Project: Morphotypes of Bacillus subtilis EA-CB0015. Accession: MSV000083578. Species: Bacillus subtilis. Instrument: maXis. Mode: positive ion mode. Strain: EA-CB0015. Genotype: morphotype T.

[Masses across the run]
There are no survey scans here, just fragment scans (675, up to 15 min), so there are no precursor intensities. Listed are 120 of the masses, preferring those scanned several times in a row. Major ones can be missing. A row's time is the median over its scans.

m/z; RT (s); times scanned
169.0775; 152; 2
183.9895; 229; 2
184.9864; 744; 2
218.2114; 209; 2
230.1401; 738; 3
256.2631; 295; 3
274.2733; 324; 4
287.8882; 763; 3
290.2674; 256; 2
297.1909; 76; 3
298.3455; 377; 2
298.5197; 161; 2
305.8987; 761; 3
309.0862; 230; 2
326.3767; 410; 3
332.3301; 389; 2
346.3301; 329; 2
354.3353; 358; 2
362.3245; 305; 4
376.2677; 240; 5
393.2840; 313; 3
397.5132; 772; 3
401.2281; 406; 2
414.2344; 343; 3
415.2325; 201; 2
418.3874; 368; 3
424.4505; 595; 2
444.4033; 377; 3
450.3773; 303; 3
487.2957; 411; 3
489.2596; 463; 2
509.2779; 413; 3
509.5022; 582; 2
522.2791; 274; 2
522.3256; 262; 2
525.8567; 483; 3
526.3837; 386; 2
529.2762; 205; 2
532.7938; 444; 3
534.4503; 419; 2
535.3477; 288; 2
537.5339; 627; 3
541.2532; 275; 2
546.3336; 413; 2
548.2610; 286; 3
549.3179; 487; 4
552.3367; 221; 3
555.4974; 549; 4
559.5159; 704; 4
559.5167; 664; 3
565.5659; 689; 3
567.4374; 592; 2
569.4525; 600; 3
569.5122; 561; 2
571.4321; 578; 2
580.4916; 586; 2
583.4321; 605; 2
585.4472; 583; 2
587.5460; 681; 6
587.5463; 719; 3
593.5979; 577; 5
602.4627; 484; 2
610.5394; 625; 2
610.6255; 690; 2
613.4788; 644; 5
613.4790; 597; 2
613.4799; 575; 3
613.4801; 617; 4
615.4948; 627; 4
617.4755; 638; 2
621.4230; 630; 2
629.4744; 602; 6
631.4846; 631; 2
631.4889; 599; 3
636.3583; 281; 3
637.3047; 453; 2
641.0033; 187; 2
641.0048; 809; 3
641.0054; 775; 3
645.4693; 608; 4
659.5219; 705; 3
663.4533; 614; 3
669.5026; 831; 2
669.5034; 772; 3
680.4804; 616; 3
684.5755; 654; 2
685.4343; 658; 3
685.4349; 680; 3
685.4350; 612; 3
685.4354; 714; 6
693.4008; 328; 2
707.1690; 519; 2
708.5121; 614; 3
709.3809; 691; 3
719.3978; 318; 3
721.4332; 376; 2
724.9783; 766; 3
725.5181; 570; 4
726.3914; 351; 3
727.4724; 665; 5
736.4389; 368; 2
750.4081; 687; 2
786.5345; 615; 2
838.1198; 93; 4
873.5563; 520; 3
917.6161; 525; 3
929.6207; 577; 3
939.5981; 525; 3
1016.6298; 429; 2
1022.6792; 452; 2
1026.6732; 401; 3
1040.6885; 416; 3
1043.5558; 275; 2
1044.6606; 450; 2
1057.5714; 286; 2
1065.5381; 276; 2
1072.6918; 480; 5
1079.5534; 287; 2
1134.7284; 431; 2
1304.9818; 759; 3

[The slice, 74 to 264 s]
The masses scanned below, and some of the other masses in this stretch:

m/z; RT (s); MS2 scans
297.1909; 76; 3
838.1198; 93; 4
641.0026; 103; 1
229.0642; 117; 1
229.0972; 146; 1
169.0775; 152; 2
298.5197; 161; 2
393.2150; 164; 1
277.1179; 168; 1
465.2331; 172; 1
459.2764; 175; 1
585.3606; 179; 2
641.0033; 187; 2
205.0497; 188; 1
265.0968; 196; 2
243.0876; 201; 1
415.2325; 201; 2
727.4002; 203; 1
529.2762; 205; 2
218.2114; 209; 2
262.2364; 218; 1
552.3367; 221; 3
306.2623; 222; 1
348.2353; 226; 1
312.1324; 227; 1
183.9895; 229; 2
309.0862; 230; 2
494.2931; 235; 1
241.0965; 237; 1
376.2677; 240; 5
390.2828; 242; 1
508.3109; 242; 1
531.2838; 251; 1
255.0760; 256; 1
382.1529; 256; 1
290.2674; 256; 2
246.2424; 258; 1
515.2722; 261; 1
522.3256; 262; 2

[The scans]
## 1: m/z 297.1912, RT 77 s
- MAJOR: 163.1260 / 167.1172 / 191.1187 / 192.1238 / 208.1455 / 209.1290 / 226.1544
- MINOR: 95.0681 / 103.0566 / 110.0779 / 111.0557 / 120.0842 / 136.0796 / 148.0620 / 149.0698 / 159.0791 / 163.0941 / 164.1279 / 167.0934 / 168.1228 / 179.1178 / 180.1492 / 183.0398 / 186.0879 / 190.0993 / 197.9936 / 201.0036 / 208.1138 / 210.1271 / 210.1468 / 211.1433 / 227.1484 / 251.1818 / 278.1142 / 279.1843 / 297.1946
Tentative composition C14H25N4O3+. (p = 0.80).
Peak formulas, by exact mass: 111.0557: C5H7N2O+; 167.0934: C7H11N4O+; 167.1172: C9H15N2O+; 179.1178: C10H15N2O+; 180.1492: C10H18N3+; 186.0879: C7H12N3O3+; 191.1187: C11H15N2O+; 208.1455: C11H18N3O+ (loss of C3H7NO2); 209.1290: C11H17N2O2+ (loss of C3H8N2O); 211.1433: C11H19N2O2+ (loss of C3H6N2O); 226.1544: C11H20N3O2+ (loss of C3H5NO); 279.1843: C14H23N4O2+ (loss of H2O); 297.1946: C14H25N4O3+ (precursor)

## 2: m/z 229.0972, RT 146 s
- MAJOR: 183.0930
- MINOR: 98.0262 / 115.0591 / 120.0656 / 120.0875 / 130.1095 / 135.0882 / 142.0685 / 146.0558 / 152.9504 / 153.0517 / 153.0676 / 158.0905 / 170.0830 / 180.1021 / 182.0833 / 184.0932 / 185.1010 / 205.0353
Tentative composition C13H13N2O2+. The call may need more than this one scan. (p = 0.63).
Possible structures for C13H12N2O2 [M+H]+ (probability): CC1=NC(C(=O)O)Cc2c1[nH]c1ccccc21: 0.32; other: 0.68
Peak formulas, by exact mass: 183.0930: C12H11N2+ (loss of CH2O2)

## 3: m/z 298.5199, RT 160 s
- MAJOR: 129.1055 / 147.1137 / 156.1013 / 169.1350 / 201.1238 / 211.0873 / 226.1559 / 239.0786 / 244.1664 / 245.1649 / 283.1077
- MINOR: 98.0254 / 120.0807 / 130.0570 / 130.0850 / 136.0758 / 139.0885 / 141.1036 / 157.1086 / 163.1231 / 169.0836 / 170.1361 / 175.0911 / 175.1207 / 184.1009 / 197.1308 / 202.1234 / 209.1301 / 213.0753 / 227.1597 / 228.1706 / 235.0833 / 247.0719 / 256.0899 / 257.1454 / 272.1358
Low-mass fragments fit 98.0254 C4H4NO2+.

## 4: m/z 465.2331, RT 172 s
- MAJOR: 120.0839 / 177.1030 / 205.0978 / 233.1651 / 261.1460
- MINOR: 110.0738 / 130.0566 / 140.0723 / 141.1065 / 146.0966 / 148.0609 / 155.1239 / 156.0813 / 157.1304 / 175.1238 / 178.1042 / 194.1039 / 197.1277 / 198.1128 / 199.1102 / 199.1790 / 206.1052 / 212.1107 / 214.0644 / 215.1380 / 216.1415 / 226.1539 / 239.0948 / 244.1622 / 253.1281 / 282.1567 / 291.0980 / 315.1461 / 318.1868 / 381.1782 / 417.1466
Low-mass fragments fit 156.0813 C11H10N+, 140.0723 C7H10NO2+.

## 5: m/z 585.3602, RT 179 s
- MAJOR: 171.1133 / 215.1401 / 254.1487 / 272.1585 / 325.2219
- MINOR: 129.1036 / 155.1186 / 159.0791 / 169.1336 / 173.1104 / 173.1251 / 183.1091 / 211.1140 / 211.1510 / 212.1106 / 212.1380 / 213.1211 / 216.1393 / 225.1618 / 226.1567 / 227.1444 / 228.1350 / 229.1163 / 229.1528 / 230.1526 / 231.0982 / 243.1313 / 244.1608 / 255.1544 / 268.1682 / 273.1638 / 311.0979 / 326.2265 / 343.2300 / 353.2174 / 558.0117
Likely formula C27H48N6O8 ([M+H]+, ion C27H49N6O8+). (p = 0.95). Class: Polypeptides.
Peak formulas, by exact mass: 155.1186: C8H15N2O+; 171.1133: C8H15N2O2+; 215.1401: C10H19N2O3+; 216.1393: C14H18NO+; 228.1350: C10H18N3O3+; 272.1585: C7H22N5O6+

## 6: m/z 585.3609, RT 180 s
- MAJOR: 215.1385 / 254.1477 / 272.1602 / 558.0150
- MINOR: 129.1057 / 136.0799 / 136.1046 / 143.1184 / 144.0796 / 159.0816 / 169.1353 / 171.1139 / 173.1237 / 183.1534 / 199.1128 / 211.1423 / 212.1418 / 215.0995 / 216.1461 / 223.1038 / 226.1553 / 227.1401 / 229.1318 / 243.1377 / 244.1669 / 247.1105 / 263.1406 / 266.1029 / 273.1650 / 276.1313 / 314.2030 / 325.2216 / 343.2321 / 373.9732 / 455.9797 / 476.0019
Likely formula C27H48N6O8 ([M+H]+, ion C27H49N6O8+). A better scan would help confirm this. (p = 0.90).
Peak formulas, by exact mass: 143.1184: C7H15N2O+; 159.0816: C11H11O+; 169.1353: C9H17N2O+; 171.1139: C8H15N2O2+; 199.1128: C14H15O+; 211.1423: C6H19N4O4+; 215.0995: C4H15N4O6+; 215.1385: C10H19N2O3+; 216.1461: C8H18N5O2+; 223.1038: C6H15N4O5+; 226.1553: C11H20N3O2+; 227.1401: C11H19N2O3+; 244.1669: C11H22N3O3+; 254.1477: C7H20N5O5+; 263.1406: C14H19N2O3+; 272.1602: C12H22N3O4+; 273.1650: C21H21+; 276.1313: C9H18N5O5+; 314.2030: C10H28N5O6+

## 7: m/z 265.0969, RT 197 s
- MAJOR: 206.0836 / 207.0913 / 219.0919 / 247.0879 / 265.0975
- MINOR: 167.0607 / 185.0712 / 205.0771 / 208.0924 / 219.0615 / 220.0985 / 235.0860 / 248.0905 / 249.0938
[M+H]+ of C16H12N2O2, probably Perlolyrine, OCc1ccc(-c2nccc3c2[nH]c2ccccc23)o1. (p = 0.73).
Possible structures for C16H12N2O2 [M+H]+ (probability): Perlolyrine, OCc1ccc(-c2nccc3c2[nH]c2ccccc23)o1: 0.73; other: 0.27
Peak formulas, by exact mass: 167.0607: C11H7N2+ (loss of C5H6O2); 185.0712: C11H9N2O+ (loss of C5H4O); 207.0913: C14H11N2+ (loss of C2H2O2); 219.0919: C15H11N2+ (loss of CH2O2); 235.0860: C15H11N2O+ (loss of CH2O); 247.0879: C16H11N2O+ (loss of H2O); 265.0975: C16H13N2O2+ (precursor)

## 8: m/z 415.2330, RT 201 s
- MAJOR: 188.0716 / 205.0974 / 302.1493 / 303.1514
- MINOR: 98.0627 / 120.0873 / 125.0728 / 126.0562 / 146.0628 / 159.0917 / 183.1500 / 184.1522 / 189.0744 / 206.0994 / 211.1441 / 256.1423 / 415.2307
[M+H]+ of C22H30N4O4; a weak lead is CCC(C)C(N)C(=O)N1CCCC1C(=O)NC(Cc1c[nH]c2ccccc12)C(=O)O or something close to it. (p = 0.52).
Possible structures for C22H30N4O4 [M+H]+ (probability): CCC(C)C(N)C(=O)N1CCCC1C(=O)NC(Cc1c[nH]c2ccccc12)C(=O)O: 0.24; CC(C)CC(N)C(=O)N1CCCC1C(=O)NC(Cc1c[nH]c2ccccc12)C(=O)O: 0.16; other: 0.60
Peak formulas, by exact mass: 159.0917: C10H11N2+; 183.1500: C10H19N2O+; 188.0716: C11H10NO2+; 205.0974: C11H13N2O2+; 211.1441: C11H19N2O2+; 302.1493: C16H20N3O3+; 415.2307: C22H31N4O4+ (precursor)

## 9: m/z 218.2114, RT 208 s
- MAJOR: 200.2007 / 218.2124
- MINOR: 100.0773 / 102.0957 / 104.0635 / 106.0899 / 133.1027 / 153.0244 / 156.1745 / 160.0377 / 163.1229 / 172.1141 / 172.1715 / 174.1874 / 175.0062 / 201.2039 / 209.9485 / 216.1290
Likely formula C12H27NO2 ([M+H]+, ion C12H28NO2+). (p = 0.82). Class: Organonitrogen compounds.
Possible structures for C12H27NO2 [M+H]+ (probability): 2-[2-hydroxyethyl(octyl)amino]ethanol, CCCCCCCCN(CCO)CCO: 0.43; other: 0.57
Peak formulas, by exact mass: 100.0773: C5H10NO+; 156.1745: C10H22N+ (loss of C2H6O2); 172.1715: C10H22NO+ (loss of C2H6O); 200.2007: C12H26NO+ (loss of H2O); 218.2124: C12H28NO2+ (precursor)

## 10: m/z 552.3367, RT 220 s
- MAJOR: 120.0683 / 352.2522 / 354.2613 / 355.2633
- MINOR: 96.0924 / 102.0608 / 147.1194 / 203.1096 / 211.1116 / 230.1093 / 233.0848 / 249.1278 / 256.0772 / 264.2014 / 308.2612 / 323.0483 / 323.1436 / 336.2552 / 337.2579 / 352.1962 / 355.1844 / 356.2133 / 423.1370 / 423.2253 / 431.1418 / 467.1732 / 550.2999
Tentative composition C26H50NO11+. A better scan would help confirm this.

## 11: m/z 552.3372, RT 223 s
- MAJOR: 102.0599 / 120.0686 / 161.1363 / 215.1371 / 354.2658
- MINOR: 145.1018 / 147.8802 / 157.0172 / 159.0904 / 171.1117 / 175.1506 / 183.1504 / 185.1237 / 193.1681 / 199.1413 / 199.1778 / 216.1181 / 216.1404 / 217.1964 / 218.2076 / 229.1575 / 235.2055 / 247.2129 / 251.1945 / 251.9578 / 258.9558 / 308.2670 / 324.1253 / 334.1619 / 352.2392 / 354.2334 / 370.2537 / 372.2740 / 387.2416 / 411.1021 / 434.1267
Tentative composition C26H50NO11+. A better scan would help confirm this. Much of the strong signal is not assigned to this ion.

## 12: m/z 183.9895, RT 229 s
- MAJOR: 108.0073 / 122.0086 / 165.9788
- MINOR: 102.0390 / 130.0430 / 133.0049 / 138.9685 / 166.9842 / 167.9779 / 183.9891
Neutral losses: H2O to 165.9788. Ranked ion formulas (unconfirmed): C7H6NOS2+ 0.15.

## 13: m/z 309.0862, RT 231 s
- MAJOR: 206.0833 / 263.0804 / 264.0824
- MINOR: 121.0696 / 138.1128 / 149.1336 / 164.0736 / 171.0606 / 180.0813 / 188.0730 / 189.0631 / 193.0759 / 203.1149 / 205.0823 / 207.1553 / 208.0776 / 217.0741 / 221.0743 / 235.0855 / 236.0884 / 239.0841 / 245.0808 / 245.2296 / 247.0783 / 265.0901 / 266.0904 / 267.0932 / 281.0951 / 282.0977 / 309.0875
[M+H]+ of C17H12N2O4, probably Flazin, O=C(O)c1cc2c([nH]c3ccccc32)c(-c2ccc(CO)o2)n1. (p = 0.78). Class: Harmala alkaloids.
Possible structures for C17H12N2O4 [M+H]+ (probability): Flazin, O=C(O)c1cc2c([nH]c3ccccc32)c(-c2ccc(CO)o2)n1: 0.78; other: 0.22
Peak formulas, by exact mass: 180.0813: C13H10N+; 193.0759: C13H9N2+; 208.0776: C14H10NO+; 235.0855: C15H11N2O+ (loss of C2H2O3); 239.0841: C14H11N2O2+ (loss of C3H2O2); 263.0804: C16H11N2O2+ (loss of CH2O2); 281.0951: C16H13N2O3+ (loss of CO); 309.0875: C17H13N2O4+ (precursor)

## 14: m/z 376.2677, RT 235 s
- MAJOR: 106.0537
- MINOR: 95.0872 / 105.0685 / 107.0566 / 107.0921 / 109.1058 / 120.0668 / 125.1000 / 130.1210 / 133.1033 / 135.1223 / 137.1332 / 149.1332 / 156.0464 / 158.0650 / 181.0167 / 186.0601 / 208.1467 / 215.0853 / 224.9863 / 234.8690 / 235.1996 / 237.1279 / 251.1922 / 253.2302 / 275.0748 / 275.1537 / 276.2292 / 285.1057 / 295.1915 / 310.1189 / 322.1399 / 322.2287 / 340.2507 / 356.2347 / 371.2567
Tentative composition C19H38NO6+. A better scan would help confirm this. Much of the strong signal is not assigned to this ion.

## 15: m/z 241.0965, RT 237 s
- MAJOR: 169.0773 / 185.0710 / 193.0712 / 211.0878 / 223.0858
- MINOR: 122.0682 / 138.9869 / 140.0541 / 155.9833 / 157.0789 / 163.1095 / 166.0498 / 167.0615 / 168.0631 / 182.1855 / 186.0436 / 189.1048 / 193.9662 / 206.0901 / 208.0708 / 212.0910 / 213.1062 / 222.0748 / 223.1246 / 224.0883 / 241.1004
Neutral losses: H2O to 223.0858, CH2O to 211.0878. Ranked ion formulas (unconfirmed): C14H13N2O2+ 0.95. If right, neutral C14H12N2O2, [M+H]+. If C14H13N2O2+: assigned product ions: 223.0858 C14H11N2O+, 211.0878 C13H11N2O+, 185.0710 C11H9N2O+, 169.0773 C11H9N2+, 167.0615 C11H7N2+.

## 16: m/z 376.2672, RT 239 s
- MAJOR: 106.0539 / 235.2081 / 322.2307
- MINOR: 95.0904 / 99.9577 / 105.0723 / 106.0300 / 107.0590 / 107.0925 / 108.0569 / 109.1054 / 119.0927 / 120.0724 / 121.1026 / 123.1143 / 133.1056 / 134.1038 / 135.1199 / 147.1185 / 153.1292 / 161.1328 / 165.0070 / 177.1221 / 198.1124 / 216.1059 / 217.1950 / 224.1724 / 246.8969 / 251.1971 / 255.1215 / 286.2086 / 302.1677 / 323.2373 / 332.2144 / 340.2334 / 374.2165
Tentative composition C19H38NO6+. A better scan would help confirm this. Much of the strong signal is not assigned to this ion.

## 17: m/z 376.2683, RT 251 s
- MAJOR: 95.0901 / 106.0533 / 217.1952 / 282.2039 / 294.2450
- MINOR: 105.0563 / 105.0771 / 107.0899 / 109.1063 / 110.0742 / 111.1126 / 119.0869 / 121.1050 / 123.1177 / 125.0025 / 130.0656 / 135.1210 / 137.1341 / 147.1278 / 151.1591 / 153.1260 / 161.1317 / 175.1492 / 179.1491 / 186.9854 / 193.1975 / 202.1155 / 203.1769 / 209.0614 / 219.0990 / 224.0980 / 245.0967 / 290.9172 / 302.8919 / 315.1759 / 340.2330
Ion formula C19H38NO6+; adduct and structure open. A better scan would help confirm this. Much of the strong signal is not assigned to this ion.

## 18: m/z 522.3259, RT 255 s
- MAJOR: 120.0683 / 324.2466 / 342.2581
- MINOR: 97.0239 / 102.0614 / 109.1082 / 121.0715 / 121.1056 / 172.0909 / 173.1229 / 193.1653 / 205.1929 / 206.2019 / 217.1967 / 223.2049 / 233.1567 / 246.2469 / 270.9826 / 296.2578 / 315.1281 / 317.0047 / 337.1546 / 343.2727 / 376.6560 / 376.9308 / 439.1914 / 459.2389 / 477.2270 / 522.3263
Tentative composition C25H48NO10+. A better scan would help confirm this. Much of the strong signal is not assigned to this ion.

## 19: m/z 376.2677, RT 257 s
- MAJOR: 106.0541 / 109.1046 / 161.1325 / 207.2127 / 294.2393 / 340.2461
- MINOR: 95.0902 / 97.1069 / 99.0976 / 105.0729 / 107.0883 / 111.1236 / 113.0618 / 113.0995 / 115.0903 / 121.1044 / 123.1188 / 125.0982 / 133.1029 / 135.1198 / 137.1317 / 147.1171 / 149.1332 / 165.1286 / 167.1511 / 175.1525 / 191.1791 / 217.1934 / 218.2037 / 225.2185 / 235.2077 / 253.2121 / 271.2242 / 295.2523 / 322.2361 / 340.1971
Neutral losses: 2 H2O to 340.2461. Low-mass fragments fit 149.1332 C11H17+, 147.1171 C11H15+.

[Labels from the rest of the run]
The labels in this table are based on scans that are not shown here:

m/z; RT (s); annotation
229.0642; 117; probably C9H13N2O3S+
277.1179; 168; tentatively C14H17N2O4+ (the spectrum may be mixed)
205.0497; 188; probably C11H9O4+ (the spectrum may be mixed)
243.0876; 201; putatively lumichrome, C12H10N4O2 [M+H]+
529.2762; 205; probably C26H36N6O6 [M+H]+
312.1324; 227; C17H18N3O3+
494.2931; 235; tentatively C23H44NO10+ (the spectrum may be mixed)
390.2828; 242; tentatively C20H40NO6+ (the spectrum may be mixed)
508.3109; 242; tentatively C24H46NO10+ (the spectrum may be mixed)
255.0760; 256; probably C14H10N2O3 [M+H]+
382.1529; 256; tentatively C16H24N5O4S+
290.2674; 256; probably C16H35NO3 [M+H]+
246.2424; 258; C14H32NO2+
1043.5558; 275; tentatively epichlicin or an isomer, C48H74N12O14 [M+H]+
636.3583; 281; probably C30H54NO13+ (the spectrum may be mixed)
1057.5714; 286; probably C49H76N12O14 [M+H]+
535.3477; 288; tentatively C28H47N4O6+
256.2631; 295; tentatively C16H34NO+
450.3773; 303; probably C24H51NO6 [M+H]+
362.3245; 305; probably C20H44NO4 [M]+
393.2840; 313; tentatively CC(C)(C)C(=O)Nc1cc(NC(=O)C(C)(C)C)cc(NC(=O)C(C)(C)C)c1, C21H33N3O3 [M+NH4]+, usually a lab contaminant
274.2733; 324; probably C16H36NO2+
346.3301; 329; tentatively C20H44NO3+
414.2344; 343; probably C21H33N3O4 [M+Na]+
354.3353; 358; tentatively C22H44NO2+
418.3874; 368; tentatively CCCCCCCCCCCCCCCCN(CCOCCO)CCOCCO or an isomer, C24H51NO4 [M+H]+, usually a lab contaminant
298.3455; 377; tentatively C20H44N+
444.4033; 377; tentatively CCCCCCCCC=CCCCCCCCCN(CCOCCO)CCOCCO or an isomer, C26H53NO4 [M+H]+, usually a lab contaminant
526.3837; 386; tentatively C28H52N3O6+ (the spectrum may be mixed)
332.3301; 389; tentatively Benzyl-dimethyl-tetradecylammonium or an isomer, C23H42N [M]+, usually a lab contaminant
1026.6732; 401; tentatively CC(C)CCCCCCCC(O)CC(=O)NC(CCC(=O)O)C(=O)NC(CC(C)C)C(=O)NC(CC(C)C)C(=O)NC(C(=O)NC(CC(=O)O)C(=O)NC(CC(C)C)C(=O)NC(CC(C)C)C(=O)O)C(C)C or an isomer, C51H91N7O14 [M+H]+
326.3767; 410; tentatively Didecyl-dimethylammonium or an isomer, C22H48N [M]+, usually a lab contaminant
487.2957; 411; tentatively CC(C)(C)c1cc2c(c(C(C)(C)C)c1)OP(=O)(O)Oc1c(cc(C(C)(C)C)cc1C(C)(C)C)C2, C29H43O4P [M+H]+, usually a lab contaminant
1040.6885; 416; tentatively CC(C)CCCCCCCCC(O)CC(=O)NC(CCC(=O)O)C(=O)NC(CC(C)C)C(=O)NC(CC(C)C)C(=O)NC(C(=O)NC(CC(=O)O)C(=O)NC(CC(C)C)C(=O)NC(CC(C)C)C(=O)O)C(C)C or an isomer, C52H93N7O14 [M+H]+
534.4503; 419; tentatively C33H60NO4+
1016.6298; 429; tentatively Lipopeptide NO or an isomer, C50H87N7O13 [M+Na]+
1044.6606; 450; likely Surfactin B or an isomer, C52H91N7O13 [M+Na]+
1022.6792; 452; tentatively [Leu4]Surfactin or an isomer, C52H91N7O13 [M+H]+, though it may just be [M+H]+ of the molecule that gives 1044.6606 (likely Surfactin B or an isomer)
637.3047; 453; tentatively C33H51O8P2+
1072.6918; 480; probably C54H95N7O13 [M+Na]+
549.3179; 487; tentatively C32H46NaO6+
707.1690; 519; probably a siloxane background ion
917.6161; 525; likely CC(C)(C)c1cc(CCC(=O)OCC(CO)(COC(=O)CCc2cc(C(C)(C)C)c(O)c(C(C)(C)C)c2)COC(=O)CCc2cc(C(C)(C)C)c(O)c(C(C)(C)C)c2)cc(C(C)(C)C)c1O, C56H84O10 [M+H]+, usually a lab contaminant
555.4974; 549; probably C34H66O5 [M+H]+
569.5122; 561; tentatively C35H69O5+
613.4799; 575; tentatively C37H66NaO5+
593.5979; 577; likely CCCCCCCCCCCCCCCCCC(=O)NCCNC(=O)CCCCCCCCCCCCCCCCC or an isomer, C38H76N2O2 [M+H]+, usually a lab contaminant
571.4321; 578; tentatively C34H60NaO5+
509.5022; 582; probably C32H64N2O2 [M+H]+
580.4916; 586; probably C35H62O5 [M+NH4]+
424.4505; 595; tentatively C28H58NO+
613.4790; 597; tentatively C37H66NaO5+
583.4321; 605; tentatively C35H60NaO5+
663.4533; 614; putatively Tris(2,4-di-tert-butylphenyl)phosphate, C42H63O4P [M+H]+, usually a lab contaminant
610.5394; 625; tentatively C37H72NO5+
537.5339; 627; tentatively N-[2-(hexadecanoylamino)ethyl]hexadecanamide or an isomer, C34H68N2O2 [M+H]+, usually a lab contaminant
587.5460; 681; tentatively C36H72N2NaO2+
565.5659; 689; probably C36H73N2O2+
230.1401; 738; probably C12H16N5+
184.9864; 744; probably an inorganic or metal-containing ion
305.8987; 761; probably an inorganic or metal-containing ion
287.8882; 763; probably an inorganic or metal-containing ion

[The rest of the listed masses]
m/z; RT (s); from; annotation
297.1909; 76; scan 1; tentatively C14H25N4O3+
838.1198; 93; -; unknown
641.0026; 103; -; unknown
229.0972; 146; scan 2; tentatively C13H13N2O2+
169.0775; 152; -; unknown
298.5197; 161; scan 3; unknown
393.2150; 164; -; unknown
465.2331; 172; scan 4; unknown
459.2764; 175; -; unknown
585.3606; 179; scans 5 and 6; probably C27H48N6O8 [M+H]+
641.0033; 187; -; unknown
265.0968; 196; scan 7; likely Perlolyrine, C16H12N2O2 [M+H]+
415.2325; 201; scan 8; tentatively CCC(C)C(N)C(=O)N1CCCC1C(=O)NC(Cc1c[nH]c2ccccc12)C(=O)O or an isomer, C22H30N4O4 [M+H]+
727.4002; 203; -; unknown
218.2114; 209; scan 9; probably C12H27NO2 [M+H]+
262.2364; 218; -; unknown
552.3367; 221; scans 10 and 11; tentatively C26H50NO11+
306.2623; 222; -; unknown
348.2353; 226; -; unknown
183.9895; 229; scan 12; unknown
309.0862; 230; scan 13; likely Flazin, C17H12N2O4 [M+H]+
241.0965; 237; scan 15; unknown
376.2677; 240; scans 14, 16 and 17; tentatively C19H38NO6+ (the spectrum may be mixed)
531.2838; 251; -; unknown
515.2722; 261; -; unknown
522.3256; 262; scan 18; tentatively C25H48NO10+ (the spectrum may be mixed)
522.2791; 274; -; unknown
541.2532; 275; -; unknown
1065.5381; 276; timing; probably [M+Na]+ of the molecule that gives 1043.5558 (tentatively epichlicin or an isomer)
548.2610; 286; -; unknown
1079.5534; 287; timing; probably [M+Na]+ of the molecule that gives 1057.5714 (C49H76N12O14)
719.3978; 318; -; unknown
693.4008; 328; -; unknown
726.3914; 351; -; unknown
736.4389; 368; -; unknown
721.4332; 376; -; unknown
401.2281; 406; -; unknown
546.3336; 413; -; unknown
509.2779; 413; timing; probably [M+Na]+ of the molecule that gives 487.2957 (C29H43O4P), usually a lab contaminant
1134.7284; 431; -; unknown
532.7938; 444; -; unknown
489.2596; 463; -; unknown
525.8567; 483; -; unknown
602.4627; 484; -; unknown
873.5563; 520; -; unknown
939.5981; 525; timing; probably [M+Na]+ of the molecule that gives 917.6161 (C56H84O10), usually a lab contaminant
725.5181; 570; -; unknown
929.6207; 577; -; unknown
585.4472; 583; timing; probably [M+Na]+ of the molecule that gives 580.4916 (C35H62O5)
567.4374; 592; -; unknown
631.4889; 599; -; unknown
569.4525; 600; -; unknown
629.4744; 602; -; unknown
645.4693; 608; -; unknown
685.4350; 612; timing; probably [M+Na]+ of the molecule that gives 663.4533 (putatively Tris(2,4-di-tert-butylphenyl)phosphate), usually a lab contaminant
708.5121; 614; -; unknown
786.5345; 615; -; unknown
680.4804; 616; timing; probably [M+NH4]+ of the molecule that gives 663.4533 (putatively Tris(2,4-di-tert-butylphenyl)phosphate), usually a lab contaminant
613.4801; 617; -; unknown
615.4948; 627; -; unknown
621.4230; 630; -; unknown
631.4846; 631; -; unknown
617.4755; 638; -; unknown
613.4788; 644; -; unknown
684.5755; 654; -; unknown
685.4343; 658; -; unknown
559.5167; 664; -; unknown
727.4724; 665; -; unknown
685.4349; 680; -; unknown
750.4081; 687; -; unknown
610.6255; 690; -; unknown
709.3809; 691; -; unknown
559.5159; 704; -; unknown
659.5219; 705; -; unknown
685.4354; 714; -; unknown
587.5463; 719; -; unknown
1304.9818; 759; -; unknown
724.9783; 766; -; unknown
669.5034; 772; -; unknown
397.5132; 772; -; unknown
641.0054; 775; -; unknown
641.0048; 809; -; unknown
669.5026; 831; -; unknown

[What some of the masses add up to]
- At 275 s, 2 masses probably come from one molecule, tentatively epichlicin or an isomer (C48H74N12O14): 1043.5558 [M+H]+ and 1065.5381 [M+Na]+.
- At 286 s, 2 masses probably come from one molecule, C49H76N12O14: 1057.5714 [M+H]+ and 1079.5534 [M+Na]+.
- At 411 s, 2 masses probably come from one molecule, tentatively CC(C)(C)c1cc2c(c(C(C)(C)C)c1)OP(=O)(O)Oc1c(cc(C(C)(C)C)cc1C(C)(C)C)C2 (C29H43O4P), usually a lab contaminant: 487.2957 [M+H]+ and 509.2779 [M+Na]+.
- At 525 s, 2 masses probably come from one molecule, likely CC(C)(C)c1cc(CCC(=O)OCC(CO)(COC(=O)CCc2cc(C(C)(C)C)c(O)c(C(C)(C)C)c2)COC(=O)CCc2cc(C(C)(C)C)c(O)c(C(C)(C)C)c2)cc(C(C)(C)C)c1O (C56H84O10), usually a lab contaminant: 917.6161 [M+H]+ and 939.5981 [M+Na]+.
- At 586 s, 2 masses probably come from one molecule, C35H62O5: 580.4916 [M+NH4]+ and 585.4472 [M+Na]+.
- At 614 s, 3 masses probably come from one molecule, putatively Tris(2,4-di-tert-butylphenyl)phosphate (C42H63O4P), usually a lab contaminant: 663.4533 [M+H]+, 685.4350 [M+Na]+ and 680.4804 [M+NH4]+.